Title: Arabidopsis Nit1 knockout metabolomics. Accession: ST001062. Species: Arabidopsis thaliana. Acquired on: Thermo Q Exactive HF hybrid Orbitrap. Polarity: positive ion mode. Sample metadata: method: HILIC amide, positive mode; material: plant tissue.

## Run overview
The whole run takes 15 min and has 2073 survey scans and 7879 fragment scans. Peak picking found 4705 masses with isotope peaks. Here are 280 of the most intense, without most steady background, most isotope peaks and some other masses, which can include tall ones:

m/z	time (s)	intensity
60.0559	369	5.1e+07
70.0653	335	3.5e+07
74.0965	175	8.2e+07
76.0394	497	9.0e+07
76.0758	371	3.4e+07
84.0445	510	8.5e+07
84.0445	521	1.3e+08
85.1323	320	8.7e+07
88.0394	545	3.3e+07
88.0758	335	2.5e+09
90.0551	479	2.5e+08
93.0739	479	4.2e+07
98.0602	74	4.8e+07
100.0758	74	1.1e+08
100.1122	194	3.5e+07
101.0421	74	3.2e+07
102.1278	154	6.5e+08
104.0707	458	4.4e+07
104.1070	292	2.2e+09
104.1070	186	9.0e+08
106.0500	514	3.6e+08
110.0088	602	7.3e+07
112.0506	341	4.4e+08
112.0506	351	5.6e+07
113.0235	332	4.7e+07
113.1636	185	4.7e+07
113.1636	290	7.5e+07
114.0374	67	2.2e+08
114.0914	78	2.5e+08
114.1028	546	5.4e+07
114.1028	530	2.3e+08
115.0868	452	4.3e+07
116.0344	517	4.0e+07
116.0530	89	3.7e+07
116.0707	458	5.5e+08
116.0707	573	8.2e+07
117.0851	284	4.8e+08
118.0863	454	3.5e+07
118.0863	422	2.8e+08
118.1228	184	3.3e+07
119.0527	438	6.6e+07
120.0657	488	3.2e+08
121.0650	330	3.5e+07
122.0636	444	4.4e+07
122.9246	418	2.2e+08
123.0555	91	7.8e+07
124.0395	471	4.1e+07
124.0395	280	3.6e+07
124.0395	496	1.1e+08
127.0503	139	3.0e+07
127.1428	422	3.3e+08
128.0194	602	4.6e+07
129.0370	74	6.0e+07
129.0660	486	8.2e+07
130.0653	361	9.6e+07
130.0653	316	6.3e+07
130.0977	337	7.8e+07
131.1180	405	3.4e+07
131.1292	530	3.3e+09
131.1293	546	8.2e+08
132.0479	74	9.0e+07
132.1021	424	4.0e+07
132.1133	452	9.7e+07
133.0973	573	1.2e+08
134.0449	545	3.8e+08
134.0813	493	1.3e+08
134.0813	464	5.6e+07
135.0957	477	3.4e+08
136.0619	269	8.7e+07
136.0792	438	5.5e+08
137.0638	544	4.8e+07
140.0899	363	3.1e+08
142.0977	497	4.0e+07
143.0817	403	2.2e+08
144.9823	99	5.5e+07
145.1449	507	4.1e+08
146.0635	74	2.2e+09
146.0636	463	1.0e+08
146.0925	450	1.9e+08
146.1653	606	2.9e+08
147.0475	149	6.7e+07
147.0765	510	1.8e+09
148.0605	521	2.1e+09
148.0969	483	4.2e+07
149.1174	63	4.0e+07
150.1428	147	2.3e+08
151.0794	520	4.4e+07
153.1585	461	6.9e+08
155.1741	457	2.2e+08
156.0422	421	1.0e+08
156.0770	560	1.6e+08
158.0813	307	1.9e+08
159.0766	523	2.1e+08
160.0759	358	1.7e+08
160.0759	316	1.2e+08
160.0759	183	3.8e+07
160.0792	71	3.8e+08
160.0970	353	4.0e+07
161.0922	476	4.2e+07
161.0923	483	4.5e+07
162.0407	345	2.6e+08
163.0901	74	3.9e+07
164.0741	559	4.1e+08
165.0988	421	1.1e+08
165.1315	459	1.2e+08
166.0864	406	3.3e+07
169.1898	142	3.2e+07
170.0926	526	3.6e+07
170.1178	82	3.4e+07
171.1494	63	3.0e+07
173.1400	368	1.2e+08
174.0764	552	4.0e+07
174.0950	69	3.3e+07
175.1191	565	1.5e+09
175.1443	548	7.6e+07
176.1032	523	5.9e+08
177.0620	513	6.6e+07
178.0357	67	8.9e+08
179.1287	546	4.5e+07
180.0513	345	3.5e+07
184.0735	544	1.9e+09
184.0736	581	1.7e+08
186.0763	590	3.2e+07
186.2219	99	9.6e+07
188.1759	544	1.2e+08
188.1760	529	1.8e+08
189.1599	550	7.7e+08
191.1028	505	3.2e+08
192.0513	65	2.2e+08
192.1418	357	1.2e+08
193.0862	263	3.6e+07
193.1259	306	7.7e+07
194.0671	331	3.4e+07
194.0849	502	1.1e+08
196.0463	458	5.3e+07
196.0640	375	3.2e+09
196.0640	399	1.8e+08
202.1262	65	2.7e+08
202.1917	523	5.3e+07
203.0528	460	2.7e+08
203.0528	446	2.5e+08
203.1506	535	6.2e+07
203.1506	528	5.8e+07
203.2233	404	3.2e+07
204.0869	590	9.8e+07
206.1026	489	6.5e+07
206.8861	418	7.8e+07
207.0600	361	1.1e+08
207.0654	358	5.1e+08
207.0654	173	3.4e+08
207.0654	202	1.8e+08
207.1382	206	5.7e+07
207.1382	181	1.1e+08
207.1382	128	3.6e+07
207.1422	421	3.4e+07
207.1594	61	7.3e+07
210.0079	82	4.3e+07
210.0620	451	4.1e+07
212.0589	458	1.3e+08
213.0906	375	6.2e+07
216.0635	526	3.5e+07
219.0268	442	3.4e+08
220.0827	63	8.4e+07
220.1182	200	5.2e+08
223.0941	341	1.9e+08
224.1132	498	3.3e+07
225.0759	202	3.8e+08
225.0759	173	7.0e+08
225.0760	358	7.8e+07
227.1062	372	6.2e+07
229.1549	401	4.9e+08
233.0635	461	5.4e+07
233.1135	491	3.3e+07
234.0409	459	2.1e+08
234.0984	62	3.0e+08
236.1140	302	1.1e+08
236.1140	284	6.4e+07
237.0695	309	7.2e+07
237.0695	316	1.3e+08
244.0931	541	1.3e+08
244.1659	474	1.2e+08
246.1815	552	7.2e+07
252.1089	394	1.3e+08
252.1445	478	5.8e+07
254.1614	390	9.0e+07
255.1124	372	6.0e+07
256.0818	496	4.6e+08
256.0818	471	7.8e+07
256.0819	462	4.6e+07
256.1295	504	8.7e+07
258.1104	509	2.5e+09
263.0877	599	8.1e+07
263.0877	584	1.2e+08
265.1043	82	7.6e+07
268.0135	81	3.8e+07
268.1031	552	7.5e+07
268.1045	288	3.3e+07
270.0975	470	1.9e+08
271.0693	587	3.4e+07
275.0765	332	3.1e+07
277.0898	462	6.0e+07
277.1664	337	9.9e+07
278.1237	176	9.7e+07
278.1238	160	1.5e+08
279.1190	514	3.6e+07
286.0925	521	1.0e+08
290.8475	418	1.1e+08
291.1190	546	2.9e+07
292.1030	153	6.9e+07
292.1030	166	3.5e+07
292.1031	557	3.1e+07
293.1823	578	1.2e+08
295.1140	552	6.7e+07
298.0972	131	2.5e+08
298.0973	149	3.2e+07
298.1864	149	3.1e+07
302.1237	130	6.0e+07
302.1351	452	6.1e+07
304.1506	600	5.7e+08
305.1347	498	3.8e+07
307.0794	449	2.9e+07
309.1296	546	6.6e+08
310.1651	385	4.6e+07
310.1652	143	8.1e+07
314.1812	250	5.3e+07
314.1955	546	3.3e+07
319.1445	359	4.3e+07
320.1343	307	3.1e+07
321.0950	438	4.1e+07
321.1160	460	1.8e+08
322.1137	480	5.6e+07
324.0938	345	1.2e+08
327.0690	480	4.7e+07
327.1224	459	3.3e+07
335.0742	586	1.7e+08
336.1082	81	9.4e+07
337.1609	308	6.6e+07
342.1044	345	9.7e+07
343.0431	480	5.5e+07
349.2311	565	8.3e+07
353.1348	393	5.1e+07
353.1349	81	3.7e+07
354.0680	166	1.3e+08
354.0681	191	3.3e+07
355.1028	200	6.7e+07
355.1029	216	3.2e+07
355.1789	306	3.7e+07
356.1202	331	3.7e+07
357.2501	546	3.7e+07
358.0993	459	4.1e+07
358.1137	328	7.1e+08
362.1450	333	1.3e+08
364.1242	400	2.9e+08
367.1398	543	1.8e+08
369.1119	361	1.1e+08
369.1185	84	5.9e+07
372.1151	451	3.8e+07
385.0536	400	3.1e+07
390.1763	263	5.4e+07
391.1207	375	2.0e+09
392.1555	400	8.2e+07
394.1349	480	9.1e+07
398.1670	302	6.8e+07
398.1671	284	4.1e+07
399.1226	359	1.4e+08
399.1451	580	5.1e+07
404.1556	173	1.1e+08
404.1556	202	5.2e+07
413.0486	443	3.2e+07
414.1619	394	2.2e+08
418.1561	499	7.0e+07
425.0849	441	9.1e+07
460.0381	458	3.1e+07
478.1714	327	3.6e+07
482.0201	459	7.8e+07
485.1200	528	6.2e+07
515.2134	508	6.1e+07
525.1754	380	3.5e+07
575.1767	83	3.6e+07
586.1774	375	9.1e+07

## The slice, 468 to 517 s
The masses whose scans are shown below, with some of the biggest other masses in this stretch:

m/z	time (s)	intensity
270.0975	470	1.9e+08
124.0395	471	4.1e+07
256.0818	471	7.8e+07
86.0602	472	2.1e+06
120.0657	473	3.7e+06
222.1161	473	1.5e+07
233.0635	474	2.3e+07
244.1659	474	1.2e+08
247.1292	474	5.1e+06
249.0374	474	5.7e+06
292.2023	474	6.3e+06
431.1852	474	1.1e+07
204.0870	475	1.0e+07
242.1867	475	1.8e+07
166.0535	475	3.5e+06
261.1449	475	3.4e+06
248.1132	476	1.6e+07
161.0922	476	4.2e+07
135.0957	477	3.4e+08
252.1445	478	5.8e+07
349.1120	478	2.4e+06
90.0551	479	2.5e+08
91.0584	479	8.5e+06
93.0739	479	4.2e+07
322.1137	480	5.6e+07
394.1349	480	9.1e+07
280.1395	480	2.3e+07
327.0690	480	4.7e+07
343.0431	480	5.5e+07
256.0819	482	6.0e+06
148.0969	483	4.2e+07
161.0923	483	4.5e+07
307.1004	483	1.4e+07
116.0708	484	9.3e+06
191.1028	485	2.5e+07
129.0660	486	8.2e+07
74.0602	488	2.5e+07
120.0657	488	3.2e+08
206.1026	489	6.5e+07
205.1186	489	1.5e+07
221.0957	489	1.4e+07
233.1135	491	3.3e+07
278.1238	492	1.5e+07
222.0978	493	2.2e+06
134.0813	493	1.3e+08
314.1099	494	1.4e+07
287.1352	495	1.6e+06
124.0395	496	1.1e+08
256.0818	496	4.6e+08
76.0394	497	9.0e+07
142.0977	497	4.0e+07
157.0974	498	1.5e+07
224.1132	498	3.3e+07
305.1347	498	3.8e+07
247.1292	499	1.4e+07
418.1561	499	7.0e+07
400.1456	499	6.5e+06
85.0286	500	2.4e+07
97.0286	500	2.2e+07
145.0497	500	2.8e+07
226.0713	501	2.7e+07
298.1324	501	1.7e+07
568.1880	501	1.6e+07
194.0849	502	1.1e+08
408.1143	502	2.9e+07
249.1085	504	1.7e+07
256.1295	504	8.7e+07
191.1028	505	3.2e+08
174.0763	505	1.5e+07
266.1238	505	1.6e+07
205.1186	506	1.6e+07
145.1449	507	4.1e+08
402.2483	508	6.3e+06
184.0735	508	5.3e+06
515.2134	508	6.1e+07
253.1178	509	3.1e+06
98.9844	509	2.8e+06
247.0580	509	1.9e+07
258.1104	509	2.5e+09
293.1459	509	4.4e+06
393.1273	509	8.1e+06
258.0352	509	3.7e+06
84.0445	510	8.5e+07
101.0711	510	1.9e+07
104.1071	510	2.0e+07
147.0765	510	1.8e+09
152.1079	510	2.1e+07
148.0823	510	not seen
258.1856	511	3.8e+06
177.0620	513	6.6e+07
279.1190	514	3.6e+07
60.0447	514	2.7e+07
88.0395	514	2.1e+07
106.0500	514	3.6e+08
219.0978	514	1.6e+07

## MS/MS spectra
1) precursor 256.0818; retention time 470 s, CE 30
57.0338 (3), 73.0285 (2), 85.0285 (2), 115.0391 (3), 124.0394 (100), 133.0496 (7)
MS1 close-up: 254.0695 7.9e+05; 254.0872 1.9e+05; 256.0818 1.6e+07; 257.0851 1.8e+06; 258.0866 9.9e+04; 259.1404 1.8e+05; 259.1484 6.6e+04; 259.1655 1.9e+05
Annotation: Likely ribosylnicotinic acid, O=C([O-])c1ccc[n+](C2OC(CO)C(O)C2O)c1 (C11H14NO6, [M]+). Confidence 0.83. Class: Organooxygen compounds.
Chance of each structure for C11H13NO6 [M]+: ribosylnicotinic acid, O=C([O-])c1ccc[n+](C2OC(CO)C(O)C2O)c1: 83%; something else: 17%
Assigned peaks: 133.0496 = C5H9O4+; 124.0394 = C6H6NO2+

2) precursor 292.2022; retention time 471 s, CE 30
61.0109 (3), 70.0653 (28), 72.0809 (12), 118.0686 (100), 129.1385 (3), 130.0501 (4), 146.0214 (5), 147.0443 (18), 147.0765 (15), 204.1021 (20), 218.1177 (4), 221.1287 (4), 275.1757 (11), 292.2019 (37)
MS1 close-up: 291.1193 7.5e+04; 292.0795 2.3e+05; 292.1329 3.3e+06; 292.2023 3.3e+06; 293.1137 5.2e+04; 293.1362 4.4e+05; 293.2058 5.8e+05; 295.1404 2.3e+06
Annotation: The ion is C16H26N3O2+. This scan alone may not settle the call. The spectrum may be mixed.

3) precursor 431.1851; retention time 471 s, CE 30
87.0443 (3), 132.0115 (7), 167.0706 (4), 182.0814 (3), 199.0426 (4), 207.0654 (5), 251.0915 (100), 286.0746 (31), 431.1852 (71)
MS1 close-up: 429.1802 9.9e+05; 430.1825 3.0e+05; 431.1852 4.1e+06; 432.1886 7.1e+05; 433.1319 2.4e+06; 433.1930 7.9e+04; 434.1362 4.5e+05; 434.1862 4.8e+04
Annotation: Ranked ion formulas (unconfirmed): C19H31N2O7S+ 0.69. If C19H31N2O7S+: peaks explained: 286.0746 C12H16NO5S+, 251.0915 C13H15O5+, 207.0654 C11H11O4+, 167.0706 C9H11O3+, 132.0115 C4H6NO2S+.

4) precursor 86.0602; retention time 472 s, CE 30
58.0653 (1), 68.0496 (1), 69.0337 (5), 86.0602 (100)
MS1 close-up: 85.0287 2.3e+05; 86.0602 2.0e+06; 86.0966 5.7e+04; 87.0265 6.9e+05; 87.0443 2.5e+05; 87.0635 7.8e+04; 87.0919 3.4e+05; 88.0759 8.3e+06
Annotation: [M+H]+ of C4H7NO; a weak lead is 2-Pyrrolidinone, OC1=NCCC1 or something close to it. Confidence 0.66.
Chance of each structure: 2-Pyrrolidinone, OC1=NCCC1 as [M+H]+: 18%; gamma-Aminobutyric acid, NCCCC(=O)O as [M+H-H2O]+: 5%; something else: 77%
Assigned peaks: 86.0602 = C4H8NO+ precursor; 69.0337 = C4H5O+ (loss of NH3); 68.0496 = C4H6N+ (loss of H2O); 58.0653 = C3H8N+ (loss of CO)

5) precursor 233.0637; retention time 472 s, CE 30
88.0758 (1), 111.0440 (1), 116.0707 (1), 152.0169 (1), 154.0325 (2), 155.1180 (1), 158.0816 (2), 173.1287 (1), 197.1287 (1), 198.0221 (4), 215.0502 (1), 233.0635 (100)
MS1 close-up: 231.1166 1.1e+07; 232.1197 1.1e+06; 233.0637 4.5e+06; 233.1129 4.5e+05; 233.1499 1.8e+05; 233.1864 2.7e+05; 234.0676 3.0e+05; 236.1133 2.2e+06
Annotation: The ion is C7H14NaO7+. Another ion of the same compound would help confirm this.

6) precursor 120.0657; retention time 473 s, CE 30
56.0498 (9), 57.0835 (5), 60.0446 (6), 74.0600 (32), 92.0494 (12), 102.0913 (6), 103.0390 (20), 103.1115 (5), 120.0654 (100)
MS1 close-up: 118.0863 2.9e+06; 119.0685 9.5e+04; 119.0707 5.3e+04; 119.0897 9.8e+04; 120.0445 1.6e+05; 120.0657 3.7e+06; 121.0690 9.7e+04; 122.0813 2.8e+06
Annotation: Ion C4H10NO3+, likely [M+H]+ of C4H9NO3; structure open. Confidence 0.90. Class: Carboxylic acids and derivatives.
Chance of each structure for C4H9NO3 [M+H]+: Aminoethoxyacetic acid, NCCOCC(=O)O: 13%; something else: 87%
Assigned peaks: 120.0654 = C4H10NO3+ precursor; 103.0390 = C4H7O3+ (loss of NH3); 74.0600 = C3H8NO+ (loss of CH2O2); 60.0446 = C2H6NO+ (loss of C2H4O2); 56.0498 = C3H6N+ (loss of CH2O2 + H2O)

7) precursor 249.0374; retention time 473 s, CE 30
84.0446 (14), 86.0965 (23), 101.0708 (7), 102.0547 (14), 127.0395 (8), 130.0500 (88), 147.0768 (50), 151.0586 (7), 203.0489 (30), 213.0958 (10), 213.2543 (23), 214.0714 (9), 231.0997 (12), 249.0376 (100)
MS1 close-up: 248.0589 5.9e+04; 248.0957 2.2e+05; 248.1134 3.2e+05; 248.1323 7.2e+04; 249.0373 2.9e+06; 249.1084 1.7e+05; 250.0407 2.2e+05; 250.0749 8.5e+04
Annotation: Low-mass fragments fit 130.0500 C5H8NO3+, 127.0395 C6H7O3+, 102.0547 C4H8NO2+, 101.0708 C4H9N2O+, 84.0446 C4H6NO+. Often a marker: 84.0446 (glutamate or glutamine fragment); isomers are possible.

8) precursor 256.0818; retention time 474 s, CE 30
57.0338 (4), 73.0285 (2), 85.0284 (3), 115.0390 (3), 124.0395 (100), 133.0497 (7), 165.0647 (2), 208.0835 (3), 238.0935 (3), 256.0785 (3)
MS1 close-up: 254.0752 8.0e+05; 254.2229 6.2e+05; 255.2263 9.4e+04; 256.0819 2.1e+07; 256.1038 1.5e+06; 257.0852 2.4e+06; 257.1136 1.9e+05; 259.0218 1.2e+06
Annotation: Likely ribosylnicotinic acid, O=C([O-])c1ccc[n+](C2OC(CO)C(O)C2O)c1 (C11H14NO6, [M]+). Confidence 0.83. Class: Organooxygen compounds.
Chance of each structure for C11H13NO6 [M]+: ribosylnicotinic acid, O=C([O-])c1ccc[n+](C2OC(CO)C(O)C2O)c1: 83%; something else: 17%
Assigned peaks: 133.0497 = C5H9O4+; 124.0395 = C6H6NO2+

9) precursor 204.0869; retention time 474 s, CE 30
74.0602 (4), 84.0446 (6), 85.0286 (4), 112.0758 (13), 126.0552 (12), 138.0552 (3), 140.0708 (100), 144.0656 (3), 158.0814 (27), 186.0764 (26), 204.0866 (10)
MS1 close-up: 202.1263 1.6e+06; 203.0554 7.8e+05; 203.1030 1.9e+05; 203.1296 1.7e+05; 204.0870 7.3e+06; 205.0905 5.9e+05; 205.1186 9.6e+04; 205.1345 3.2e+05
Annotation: Tentatively 2-(2-oxopropylamino)pentanedioic acid, CC(=O)CNC(CCC(=O)O)C(=O)O (C8H13NO5, [M+H]+). Confidence 0.63. Class: Carboxylic acids and derivatives.
Chance of each structure for C8H13NO5 [M+H]+: 2-(2-oxopropylamino)pentanedioic acid, CC(=O)CNC(CCC(=O)O)C(=O)O: 63%; something else: 37%
Assigned peaks: 204.0866 = C8H14NO5+ precursor; 186.0764 = C8H12NO4+ (loss of H2O); 158.0814 = C7H12NO3+ (loss of CH2O2); 140.0708 = C7H10NO2+ (loss of CH2O2 + H2O); 126.0552 = C6H8NO2+ (loss of C2H6O3); 112.0758 = C6H10NO+ (loss of C2H4O4); 85.0286 = C4H5O2+; 84.0446 = C4H6NO+

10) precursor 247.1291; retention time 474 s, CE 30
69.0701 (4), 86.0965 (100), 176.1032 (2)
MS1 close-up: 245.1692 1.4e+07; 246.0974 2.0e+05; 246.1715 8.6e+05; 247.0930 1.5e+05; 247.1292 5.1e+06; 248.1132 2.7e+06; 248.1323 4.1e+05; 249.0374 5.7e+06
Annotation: Ion C10H19N2O5+, likely [M+H]+ of C10H18N2O5; structure open. Confidence 1.00. Class: Carboxylic acids and derivatives.
Chance of each structure for C10H18N2O5 [M+H]+: Ile-Asp, CCC(C)C(N)C(=O)NC(CC(=O)O)C(=O)O: 46%; Leu-Asp, CC(C)CC(N)C(=O)NC(CC(=O)O)C(=O)O: 6%; something else: 48%
Assigned peaks: 86.0965 = C5H12N+

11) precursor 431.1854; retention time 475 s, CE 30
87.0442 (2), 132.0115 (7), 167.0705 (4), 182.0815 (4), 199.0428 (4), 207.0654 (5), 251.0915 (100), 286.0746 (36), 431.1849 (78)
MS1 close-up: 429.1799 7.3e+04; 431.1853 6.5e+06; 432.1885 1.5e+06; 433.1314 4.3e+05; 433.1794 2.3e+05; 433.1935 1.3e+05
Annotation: Ranked ion formulas (unconfirmed): C19H31N2O7S+ 0.49.

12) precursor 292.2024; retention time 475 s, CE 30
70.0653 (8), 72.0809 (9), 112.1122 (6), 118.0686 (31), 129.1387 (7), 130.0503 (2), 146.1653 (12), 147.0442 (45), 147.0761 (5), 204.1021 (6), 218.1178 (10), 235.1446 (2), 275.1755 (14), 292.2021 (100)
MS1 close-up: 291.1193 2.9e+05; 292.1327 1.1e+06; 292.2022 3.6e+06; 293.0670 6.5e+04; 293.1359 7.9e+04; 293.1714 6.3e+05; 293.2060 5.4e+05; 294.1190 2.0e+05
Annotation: Tentatively p-Coumaroyl spermidine, NCCCNCCCCNC(=O)C=Cc1ccc(O)cc1 (C16H25N3O2, [M+H]+). Confidence 0.53.
Chance of each structure for C16H25N3O2 [M+H]+: p-Coumaroyl spermidine, NCCCNCCCCNC(=O)C=Cc1ccc(O)cc1: 53%; NCCCCNCCCNC(=O)C=Cc1ccc(O)cc1 (in silico): 4%; something else: 43%
Assigned peaks: 292.2021 = C16H26N3O2+ precursor; 275.1755 = C16H23N2O2+ (loss of NH3); 235.1446 = C13H19N2O2+ (loss of C3H7N); 218.1178 = C13H16NO2+ (loss of C3H10N2); 204.1021 = C12H14NO2+ (loss of C4H12N2); 147.0442 = C9H7O2+; 146.1653 = C7H20N3+; 129.1387 = C7H17N2+; 112.1122 = C7H14N+; 72.0809 = C4H10N+; 70.0653 = C4H8N+

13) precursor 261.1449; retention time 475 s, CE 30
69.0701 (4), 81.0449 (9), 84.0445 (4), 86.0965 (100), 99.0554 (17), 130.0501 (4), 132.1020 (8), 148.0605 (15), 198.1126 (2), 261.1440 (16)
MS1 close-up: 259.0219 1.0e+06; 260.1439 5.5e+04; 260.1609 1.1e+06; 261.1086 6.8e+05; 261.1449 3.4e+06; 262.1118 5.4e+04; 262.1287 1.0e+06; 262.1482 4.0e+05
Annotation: [M+H]+ of C11H20N2O5; probably Leu-Glu, CC(C)CC(N)C(=O)NC(CCC(=O)O)C(=O)O or a near isomer. Confidence 0.86. Class: Carboxylic acids and derivatives.
Assigned peaks: 261.1440 = C11H21N2O5+ precursor; 148.0605 = C5H10NO4+; 132.1020 = C6H14NO2+; 130.0501 = C5H8NO3+; 99.0554 = C4H7N2O+; 86.0965 = C5H12N+; 84.0445 = C4H6NO+; 81.0449 = C4H5N2+

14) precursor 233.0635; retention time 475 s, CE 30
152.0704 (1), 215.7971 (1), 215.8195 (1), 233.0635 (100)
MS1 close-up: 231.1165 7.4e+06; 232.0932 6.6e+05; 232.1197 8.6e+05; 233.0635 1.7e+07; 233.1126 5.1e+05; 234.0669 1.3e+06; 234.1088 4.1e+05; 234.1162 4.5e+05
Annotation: The ion is C7H14NaO7+. Another ion of the same compound would help confirm this.

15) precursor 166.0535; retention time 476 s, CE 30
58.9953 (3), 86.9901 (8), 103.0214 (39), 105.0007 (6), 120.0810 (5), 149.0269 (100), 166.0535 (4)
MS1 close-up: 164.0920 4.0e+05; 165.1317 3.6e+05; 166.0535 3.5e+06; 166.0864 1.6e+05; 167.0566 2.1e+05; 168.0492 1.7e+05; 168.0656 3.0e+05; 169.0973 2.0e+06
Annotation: The ion is C5H12NO3S+. Confidence 1.00. Class: Carboxylic acids and derivatives.
Assigned peaks: 166.0535 = C5H12NO3S+ precursor; 149.0269 = C5H9O3S+ (loss of NH3); 105.0007 = C3H5O2S+ (loss of C2H7NO); 103.0214 = C4H7OS+ (loss of CH5NO2); 86.9901 = C3H3OS+

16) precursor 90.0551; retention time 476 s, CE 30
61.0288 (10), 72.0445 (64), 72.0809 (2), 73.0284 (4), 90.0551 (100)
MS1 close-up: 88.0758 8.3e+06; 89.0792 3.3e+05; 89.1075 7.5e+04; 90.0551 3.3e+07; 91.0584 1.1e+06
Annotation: Ion C3H8NO2+, likely [M+H]+ of C3H7NO2; structure open. This scan alone may not settle the call. Confidence 0.93.
Chance of each structure for C3H7NO2 [M+H]+: beta-Alanine, NCCC(=O)O: 21%; something else: 79%
Assigned peaks: 90.0551 = C3H8NO2+ precursor; 73.0284 = C3H5O2+ (loss of NH3); 72.0445 = C3H6NO+ (loss of H2O); 61.0288 = C2H5O2+ (loss of CH3N)

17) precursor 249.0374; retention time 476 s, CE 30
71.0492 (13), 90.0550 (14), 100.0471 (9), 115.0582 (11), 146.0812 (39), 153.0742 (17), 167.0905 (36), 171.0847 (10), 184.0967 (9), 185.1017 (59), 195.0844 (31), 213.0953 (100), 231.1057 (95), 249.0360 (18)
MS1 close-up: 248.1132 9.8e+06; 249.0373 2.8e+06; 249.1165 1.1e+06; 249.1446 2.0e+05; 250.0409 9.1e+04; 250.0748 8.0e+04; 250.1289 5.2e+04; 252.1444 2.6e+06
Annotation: Ion formula probably C7H14KO7+. Another ion of the same compound would help confirm this. Much of the strong signal is not assigned to this ion.

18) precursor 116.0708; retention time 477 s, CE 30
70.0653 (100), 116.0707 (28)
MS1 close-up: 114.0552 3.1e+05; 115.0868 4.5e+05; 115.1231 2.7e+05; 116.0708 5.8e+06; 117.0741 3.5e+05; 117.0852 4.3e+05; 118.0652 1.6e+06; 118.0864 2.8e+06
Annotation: Ion C5H10NO2+, likely [M+H]+ of C5H9NO2; structure open. Confidence 0.73. Class: Carboxylic acids and derivatives. This scan alone may not settle the call.
Chance of each structure for C5H9NO2 [M+H]+: Proline, O=C(O)C1CCCN1: 32%; something else: 68%
Assigned peaks: 116.0707 = C5H10NO2+ precursor; 70.0653 = C4H8N+ (loss of CH2O2)

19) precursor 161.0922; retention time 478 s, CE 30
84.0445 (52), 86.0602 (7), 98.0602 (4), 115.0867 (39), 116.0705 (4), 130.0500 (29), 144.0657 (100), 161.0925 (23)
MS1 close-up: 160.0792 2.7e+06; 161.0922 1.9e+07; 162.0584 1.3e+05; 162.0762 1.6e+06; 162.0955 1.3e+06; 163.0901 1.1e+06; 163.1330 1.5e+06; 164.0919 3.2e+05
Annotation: Tentatively N5-methylglutamine, CNC(=O)CCC(N)C(=O)O (C6H12N2O3, [M+H]+). Confidence 0.69. Class: Carboxylic acids and derivatives.
Chance of each structure for C6H12N2O3 [M+H]+: N5-methylglutamine, CNC(=O)CCC(N)C(=O)O: 69%; something else: 31%
Assigned peaks: 161.0925 = C6H13N2O3+ precursor; 144.0657 = C6H10NO3+ (loss of NH3); 130.0500 = C5H8NO3+ (loss of CH5N); 116.0705 = C5H10NO2+ (loss of CH3NO); 115.0867 = C5H11N2O+ (loss of CH2O2); 98.0602 = C5H8NO+ (loss of CH5NO2); 86.0602 = C4H8NO+ (loss of C2H5NO2); 84.0445 = C4H6NO+ (loss of C2H7NO2)

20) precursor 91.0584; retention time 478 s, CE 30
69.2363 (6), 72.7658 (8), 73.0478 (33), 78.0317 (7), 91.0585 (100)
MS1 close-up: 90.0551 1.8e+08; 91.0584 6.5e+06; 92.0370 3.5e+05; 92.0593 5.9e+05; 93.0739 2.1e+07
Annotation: The ion is C3H8NO2+. The selected precursor is its M+1 isotope peak.

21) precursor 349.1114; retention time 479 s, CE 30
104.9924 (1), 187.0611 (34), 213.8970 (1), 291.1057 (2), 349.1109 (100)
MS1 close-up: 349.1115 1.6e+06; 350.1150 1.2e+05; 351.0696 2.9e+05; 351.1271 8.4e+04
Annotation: The ion is C12H22NaO10+. This scan alone may not settle the call. Confidence 0.96.
Chance of each structure for C12H22O10 [M+Na]+: alpha-Fucp-(1->2)-Galp, CC1OC(O)C(OC2OC(CO)C(O)C(O)C2O)C(O)C1O: 11%; OCC1OC(C2OC(CO)C(O)C(O)C2O)C(O)C(O)C1O: 3%; something else: 86%
Assigned peaks: 349.1109 = C12H22NaO10+ precursor; 291.1057 = C10H20NaO8+ (loss of C2H2O2); 187.0611 = C8H11O5+

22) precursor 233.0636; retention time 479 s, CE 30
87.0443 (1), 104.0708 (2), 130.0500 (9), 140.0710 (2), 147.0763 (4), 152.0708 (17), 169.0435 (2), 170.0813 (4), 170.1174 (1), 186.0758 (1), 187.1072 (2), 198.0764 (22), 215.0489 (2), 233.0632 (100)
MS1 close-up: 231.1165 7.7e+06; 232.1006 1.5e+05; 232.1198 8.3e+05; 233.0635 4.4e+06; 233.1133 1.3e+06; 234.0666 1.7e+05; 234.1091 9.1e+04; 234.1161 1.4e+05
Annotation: The ion is C7H14NaO7+. Another ion of the same compound would help confirm this.

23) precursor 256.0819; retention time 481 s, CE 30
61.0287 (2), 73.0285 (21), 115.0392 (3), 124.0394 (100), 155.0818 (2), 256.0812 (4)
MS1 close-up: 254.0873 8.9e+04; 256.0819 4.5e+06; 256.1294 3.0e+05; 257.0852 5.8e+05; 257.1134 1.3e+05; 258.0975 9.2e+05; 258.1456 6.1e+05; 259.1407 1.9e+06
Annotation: Likely ribosylnicotinic acid, O=C([O-])c1ccc[n+](C2OC(CO)C(O)C2O)c1 (C11H14NO6, [M]+). Confidence 0.81. Class: Organooxygen compounds.
Chance of each structure for C11H13NO6 [M]+: ribosylnicotinic acid, O=C([O-])c1ccc[n+](C2OC(CO)C(O)C2O)c1: 81%; something else: 19%
Assigned peaks: 256.0812 = C11H14NO6+ precursor; 124.0394 = C6H6NO2+; 73.0285 = C3H5O2+

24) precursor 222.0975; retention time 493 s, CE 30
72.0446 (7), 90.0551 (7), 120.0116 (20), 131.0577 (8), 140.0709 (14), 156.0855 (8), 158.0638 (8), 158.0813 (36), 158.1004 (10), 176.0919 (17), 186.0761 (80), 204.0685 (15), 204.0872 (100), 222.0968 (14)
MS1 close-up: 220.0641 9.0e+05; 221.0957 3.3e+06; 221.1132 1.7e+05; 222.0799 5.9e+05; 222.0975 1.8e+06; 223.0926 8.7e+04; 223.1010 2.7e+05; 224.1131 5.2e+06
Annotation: Ion C8H16NO6+, likely [M+H]+ of C8H15NO6; structure open. Confidence 0.95.
Assigned peaks: 222.0968 = C8H16NO6+ precursor; 204.0872 = C8H14NO5+ (loss of H2O); 186.0761 = C8H12NO4+ (loss of 2 H2O); 176.0919 = C7H14NO4+ (loss of CH2O2); 158.0813 = C7H12NO3+ (loss of CH2O2 + H2O); 140.0709 = C7H10NO2+; 90.0551 = C3H8NO2+; 72.0446 = C3H6NO+

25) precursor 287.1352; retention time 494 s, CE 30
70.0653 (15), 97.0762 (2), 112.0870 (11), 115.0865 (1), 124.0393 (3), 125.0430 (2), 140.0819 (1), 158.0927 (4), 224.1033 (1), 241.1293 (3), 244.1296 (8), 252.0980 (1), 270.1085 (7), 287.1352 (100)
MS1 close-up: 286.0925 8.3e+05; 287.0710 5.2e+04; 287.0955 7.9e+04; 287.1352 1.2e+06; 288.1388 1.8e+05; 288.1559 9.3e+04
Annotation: Ion C11H19N4O5+, likely [M+H]+ of C11H18N4O5; structure open. Confidence 0.74. Class: Carboxylic acids and derivatives.
Assigned peaks: 287.1352 = C11H19N4O5+ precursor; 270.1085 = C11H16N3O5+ (loss of NH3); 252.0980 = C11H14N3O4+ (loss of H2O + NH3); 244.1296 = C10H18N3O4+ (loss of HNCO); 241.1293 = C10H17N4O3+ (loss of CH2O2); 224.1033 = C10H14N3O3+ (loss of CH5NO2); 158.0927 = C6H12N3O2+; 140.0819 = C6H10N3O+; 124.0393 = C6H6NO2+; 115.0865 = C5H11N2O+; 112.0870 = C5H10N3+; 97.0762 = C5H9N2+; 70.0653 = C4H8N+

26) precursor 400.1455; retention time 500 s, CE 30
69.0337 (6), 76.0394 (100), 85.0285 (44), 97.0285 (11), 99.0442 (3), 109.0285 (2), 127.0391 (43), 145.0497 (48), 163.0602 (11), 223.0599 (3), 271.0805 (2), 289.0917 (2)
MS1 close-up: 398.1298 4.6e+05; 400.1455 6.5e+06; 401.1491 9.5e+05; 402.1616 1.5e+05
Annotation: Ion C14H26NO12+, likely [M+H]+ of C14H25NO12; structure open. Confidence 0.92.
Assigned peaks: 163.0602 = C6H11O5+; 145.0497 = C6H9O4+; 127.0391 = C6H7O3+; 97.0285 = C5H5O2+; 85.0285 = C4H5O2+; 76.0394 = C2H6NO2+; 69.0337 = C4H5O+

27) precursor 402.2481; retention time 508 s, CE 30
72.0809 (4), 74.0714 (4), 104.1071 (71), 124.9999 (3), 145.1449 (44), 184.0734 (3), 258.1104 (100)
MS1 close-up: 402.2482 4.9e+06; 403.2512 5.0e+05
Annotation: Low-mass fragments fit 145.1449 C6H17N4+, 104.1071 C5H14NO+. Often a marker: 104.1071 (choline); isomers are possible. Ranked ion formulas (unconfirmed): C19H33N5NaO3+ 0.14.

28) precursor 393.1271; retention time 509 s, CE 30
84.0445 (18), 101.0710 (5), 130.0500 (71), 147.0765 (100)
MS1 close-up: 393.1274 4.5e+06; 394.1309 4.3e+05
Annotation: Ranked ion formulas (unconfirmed): C22H21N2O3S+ 0.84. If right, neutral C22H20N2O3S, [M+H]+. If C22H21N2O3S+: peaks explained: 147.0765 C5H11N2O3+, 130.0500 C5H8NO3+, 101.0710 C4H9N2O+, 84.0445 C4H6NO+.

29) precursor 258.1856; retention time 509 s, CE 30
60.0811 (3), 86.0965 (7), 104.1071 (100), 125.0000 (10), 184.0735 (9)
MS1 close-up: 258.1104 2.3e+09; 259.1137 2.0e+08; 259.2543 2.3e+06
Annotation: Ranked ion formulas (unconfirmed): C17H24NO+ 0.87. If C17H24NO+: assigned product ions: 104.1071 C5H14NO+, 86.0965 C5H12N+. The spectrum may be mixed.

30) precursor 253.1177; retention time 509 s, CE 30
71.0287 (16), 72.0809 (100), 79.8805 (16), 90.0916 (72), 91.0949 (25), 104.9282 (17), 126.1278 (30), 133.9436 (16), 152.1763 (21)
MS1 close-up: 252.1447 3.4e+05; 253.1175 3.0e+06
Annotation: Low-mass fragments fit 126.1278 C8H16N+, 90.0916 C4H12NO+, 72.0809 C4H10N+.

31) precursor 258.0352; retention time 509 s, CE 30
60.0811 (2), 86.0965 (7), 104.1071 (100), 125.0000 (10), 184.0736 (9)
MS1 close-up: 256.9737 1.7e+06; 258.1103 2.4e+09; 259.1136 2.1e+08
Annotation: No confident match or formula. The spectrum may be mixed.

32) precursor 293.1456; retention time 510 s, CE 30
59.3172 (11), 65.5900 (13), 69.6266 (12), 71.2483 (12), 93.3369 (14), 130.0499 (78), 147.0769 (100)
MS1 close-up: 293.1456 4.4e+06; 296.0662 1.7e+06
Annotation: The ion is C10H21N4O6+. Confidence 1.00. Class: Carboxylic acids and derivatives.
Assigned peaks: 147.0769 = C5H11N2O3+; 130.0499 = C5H8NO3+

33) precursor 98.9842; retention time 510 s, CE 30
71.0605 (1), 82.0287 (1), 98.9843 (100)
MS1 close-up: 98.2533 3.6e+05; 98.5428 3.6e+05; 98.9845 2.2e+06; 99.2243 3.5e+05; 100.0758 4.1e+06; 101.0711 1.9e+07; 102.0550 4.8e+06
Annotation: The ion is H4O4P+. Possibly formed in the source.

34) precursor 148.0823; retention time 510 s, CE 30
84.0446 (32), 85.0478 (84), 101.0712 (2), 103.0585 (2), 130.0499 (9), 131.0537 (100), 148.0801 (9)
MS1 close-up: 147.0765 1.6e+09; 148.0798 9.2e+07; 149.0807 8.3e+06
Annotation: Unknown.

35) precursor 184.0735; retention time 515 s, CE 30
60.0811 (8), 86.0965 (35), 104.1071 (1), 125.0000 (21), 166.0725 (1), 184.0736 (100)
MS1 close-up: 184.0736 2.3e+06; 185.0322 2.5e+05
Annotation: The ion is C5H15NO4P+. Confidence 1.00.
Assigned peaks: 184.0736 = C5H15NO4P+ precursor; 125.0000 = C2H6O4P+ (loss of C3H9N); 86.0965 = C5H12N+ (loss of H3PO4); 60.0811 = C3H10N+

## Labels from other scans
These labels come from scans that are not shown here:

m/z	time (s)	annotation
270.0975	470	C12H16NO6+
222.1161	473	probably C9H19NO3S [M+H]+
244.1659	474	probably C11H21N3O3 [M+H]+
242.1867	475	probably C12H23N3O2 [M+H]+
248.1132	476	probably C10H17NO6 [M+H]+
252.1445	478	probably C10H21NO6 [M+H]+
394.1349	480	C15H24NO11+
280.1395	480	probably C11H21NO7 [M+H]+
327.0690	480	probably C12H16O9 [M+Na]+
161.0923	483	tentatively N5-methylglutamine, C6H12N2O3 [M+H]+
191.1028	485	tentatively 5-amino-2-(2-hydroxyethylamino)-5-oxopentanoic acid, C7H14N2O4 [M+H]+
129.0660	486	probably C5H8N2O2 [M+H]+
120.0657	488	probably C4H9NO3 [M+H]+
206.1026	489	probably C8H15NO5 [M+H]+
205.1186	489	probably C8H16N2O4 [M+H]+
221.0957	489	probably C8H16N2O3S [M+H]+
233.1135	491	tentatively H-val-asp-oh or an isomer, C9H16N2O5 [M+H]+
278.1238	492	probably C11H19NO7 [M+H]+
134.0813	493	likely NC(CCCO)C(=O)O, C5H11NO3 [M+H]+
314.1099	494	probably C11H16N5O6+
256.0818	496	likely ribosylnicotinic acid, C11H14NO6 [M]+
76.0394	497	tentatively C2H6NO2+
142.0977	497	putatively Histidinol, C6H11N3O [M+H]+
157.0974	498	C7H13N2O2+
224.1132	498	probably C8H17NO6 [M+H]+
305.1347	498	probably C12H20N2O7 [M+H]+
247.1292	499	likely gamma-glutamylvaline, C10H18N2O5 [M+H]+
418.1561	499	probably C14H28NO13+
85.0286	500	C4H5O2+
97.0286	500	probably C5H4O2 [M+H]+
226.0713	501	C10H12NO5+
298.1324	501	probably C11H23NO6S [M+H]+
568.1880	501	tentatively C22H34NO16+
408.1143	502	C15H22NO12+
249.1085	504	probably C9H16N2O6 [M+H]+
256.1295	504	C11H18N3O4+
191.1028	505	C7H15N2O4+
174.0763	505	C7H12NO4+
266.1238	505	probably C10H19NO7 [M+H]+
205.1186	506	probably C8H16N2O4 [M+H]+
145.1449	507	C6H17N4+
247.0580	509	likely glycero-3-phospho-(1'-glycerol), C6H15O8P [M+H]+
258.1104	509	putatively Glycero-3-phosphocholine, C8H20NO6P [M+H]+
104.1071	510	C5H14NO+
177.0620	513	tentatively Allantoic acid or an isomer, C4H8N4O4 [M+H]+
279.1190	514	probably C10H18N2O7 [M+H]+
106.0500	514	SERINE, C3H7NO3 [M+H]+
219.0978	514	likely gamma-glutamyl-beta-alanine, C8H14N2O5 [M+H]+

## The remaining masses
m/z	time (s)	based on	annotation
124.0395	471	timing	probably an in-source fragment of the molecule that gives 256.0818 (likely ribosylnicotinic acid)
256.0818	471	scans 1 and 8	likely ribosylnicotinic acid, C11H14NO6 [M]+
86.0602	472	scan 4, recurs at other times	tentatively 2-Pyrrolidinone or an isomer, C4H7NO [M+H]+ (perhaps background, or a peak's tail)
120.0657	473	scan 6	probably C4H9NO3 [M+H]+
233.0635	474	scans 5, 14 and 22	probably C7H14NaO7+
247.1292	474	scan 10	probably C10H18N2O5 [M+H]+
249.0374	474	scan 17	tentatively C7H14KO7+ (the spectrum may be mixed)
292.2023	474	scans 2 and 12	tentatively p-Coumaroyl spermidine, C16H25N3O2 [M+H]+
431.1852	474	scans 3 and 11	unknown
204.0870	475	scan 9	tentatively 2-(2-oxopropylamino)pentanedioic acid, C8H13NO5 [M+H]+
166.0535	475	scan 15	C5H12NO3S+
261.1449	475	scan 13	likely Leu-Glu or an isomer, C11H20N2O5 [M+H]+
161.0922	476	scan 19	tentatively N5-methylglutamine, C6H12N2O3 [M+H]+
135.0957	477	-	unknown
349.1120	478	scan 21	probably C12H22NaO10+
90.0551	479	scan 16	probably C3H7NO2 [M+H]+
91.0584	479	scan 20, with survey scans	probably an isotope peak of 90.0551
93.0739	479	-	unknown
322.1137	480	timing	probably [M+NH4]+ of the molecule that gives 327.0690 (C12H16O9)
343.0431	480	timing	probably [M+K]+ of the molecule that gives 327.0690 (C12H16O9)
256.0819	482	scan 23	likely ribosylnicotinic acid, C11H14NO6 [M]+
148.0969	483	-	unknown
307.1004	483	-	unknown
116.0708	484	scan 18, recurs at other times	probably C5H9NO2 [M+H]+ (perhaps background, or a peak's tail)
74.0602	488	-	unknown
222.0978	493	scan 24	probably C8H15NO6 [M+H]+
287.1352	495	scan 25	probably C11H18N4O5 [M+H]+
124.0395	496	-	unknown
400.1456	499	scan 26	probably C14H25NO12 [M+H]+
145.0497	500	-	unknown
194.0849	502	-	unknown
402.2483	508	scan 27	unknown
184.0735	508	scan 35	C5H15NO4P+
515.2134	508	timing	probably [2M+H]+ of the molecule that gives 258.1104 (putatively Glycero-3-phosphocholine)
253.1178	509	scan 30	unknown
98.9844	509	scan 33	probably H4O4P+
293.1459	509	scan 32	C10H21N4O6+
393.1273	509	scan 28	unknown
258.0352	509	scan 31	unknown
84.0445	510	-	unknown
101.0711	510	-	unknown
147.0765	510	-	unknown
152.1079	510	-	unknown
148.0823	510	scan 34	unknown
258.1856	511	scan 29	unknown
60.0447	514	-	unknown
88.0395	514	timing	probably [M+H-H2O]+ of the molecule that gives 106.0500 (SERINE)

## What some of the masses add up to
- At 471 s, 2 masses probably come from one molecule, likely ribosylnicotinic acid (C11H14NO6): 256.0818 [M]+ and 124.0395 fragment.
- At 480 s, 3 masses probably come from one molecule, C12H16O9: 327.0690 [M+Na]+, 322.1137 [M+NH4]+ and 343.0431 [M+K]+.
- At 509 s, 2 masses probably come from one molecule, putatively Glycero-3-phosphocholine (C8H20NO6P): 258.1104 [M+H]+ and 515.2134 [2M+H]+.
- At 514 s, 2 masses probably come from one molecule, SERINE (C3H7NO3): 106.0500 [M+H]+ and 88.0395 [M+H-H2O]+.